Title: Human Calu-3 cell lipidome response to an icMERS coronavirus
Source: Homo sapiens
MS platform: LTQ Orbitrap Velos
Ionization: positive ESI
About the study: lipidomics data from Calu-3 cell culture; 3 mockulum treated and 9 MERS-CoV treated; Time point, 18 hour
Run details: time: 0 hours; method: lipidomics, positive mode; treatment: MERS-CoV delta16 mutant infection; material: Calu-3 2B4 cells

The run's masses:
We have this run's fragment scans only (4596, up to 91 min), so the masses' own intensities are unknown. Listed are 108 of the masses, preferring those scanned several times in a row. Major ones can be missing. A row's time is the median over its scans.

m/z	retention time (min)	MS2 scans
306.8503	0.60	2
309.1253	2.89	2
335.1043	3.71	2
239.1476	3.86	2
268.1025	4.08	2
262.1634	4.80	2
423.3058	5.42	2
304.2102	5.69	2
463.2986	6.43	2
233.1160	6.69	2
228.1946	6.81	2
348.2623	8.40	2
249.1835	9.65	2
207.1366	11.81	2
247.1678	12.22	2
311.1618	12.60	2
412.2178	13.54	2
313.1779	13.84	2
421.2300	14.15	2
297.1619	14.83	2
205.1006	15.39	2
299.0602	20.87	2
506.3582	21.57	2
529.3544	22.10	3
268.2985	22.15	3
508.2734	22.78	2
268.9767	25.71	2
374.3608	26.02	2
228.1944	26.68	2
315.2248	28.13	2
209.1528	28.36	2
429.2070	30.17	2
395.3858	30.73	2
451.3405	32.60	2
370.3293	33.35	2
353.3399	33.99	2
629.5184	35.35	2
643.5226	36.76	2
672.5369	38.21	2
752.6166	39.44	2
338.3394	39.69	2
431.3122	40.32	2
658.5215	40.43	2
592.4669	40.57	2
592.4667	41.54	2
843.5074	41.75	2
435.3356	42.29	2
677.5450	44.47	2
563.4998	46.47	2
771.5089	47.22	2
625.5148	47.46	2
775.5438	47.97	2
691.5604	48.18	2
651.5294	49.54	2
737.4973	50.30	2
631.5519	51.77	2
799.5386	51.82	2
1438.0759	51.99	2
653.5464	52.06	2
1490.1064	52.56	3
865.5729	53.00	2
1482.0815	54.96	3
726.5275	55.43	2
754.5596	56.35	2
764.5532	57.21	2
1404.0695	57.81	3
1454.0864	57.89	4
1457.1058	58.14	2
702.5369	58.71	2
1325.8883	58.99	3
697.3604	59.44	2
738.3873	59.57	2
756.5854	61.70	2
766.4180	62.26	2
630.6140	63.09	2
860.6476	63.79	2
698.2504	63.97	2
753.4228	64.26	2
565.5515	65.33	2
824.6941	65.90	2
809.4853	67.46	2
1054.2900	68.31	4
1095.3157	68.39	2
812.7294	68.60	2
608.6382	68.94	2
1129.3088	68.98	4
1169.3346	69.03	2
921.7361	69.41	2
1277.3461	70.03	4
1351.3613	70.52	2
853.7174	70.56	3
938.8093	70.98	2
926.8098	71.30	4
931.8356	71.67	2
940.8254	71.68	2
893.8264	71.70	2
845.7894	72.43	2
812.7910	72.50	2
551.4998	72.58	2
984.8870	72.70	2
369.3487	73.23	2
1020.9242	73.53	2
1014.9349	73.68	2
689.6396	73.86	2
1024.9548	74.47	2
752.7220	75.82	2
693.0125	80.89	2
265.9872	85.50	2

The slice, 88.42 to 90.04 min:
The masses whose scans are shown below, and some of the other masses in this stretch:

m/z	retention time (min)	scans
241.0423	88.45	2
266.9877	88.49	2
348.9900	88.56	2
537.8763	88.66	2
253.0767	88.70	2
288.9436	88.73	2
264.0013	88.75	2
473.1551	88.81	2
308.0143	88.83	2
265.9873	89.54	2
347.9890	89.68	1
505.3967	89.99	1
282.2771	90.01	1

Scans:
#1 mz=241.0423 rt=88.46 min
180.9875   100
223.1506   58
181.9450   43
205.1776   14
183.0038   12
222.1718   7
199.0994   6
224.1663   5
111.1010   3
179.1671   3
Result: Likely inorganic or metal-containing ion.

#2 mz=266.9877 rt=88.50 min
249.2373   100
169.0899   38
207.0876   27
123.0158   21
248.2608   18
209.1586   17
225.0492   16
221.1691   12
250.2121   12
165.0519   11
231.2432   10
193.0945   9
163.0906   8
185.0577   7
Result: Likely inorganic or metal-containing ion. A better scan would help confirm this.

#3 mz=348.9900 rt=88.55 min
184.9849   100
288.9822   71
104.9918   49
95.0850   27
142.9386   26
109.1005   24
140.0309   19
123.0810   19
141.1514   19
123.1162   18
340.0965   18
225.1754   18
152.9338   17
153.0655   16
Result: By mass alone: 123.1162 C9H15+, 109.1005 C8H13+, 95.0850 C7H11+. Formula: undetermined. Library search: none.

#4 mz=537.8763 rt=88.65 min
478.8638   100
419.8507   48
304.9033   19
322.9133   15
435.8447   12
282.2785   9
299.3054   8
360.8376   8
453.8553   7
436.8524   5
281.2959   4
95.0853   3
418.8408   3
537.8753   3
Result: Likely inorganic or metal-containing ion.

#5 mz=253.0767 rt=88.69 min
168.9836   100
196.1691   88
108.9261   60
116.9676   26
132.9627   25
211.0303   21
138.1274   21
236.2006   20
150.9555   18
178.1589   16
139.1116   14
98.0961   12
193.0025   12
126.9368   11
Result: Neutral losses: C3H6 to 211.0303. By mass alone: 98.0961 C6H12N+. Formula: undetermined. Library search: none.

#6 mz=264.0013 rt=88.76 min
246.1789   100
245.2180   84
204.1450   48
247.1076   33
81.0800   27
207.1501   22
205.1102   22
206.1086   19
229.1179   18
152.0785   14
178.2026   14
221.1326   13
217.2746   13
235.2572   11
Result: Tentative composition C4H12NO8P2+. A better scan would help confirm this. Some main peaks are unassigned, so the spectrum may be mixed.

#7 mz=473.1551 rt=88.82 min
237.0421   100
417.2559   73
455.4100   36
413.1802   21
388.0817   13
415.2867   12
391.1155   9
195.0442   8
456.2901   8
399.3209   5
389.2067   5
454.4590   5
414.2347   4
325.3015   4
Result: Tentative composition C23H26ClN4O5+.
Fragment ions: 413.1802 C21H25N4O5+ (C2HCl lost); 391.1155 C18H20ClN4O4+ (C5H6O lost); 388.0817 C19H17ClN2O5+•; 237.0421 C11H10ClN2O2+; 195.0442 C13H7O2+

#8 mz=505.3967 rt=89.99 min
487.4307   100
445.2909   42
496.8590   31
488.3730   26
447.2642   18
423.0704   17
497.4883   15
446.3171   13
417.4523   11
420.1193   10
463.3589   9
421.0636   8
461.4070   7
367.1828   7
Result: Tentative composition C30H53N2O4+.

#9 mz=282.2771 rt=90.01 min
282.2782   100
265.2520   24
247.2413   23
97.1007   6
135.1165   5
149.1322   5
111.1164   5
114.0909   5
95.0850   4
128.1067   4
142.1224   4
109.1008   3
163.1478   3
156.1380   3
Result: Tentatively the lipid FA 18:1 amide (C18H35NO, [M+H]+).
Fragment ions: 282.2782 precursor; 265.2520 C18H33O+ (NH3 lost); 247.2413 C18H31+ (H2O + NH3 lost); 156.1380 C9H18NO+; 149.1322 C11H17+; 142.1224 C8H16NO+; 135.1165 C10H15+; 128.1067 C7H14NO+; 114.0909 C6H12NO+; 111.1164 C8H15+; 109.1008 C8H13+; 97.1007 C7H13+; 95.0850 C7H11+

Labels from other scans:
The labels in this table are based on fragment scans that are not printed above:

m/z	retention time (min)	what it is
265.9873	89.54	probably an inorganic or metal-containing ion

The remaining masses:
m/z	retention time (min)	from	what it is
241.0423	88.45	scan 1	probably an inorganic or metal-containing ion
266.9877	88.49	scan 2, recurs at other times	probably an inorganic or metal-containing ion (perhaps background, or a peak's tail)
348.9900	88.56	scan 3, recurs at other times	unlabelled (perhaps background, or a peak's tail)
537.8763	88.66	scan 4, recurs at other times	probably an inorganic or metal-containing ion (perhaps background, or a peak's tail)
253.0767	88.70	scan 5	unlabelled
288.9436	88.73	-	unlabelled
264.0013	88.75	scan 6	tentatively C4H12NO8P2+ (the spectrum may be mixed)
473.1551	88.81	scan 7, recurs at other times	tentatively C23H26ClN4O5+ (perhaps background, or a peak's tail)
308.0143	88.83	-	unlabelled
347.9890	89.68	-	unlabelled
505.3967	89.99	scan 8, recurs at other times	tentatively C30H53N2O4+ (perhaps background, or a peak's tail)
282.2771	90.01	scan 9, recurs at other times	tentatively FA 18:1 amide, C18H35NO [M+H]+, usually a lab contaminant (perhaps background, or a peak's tail)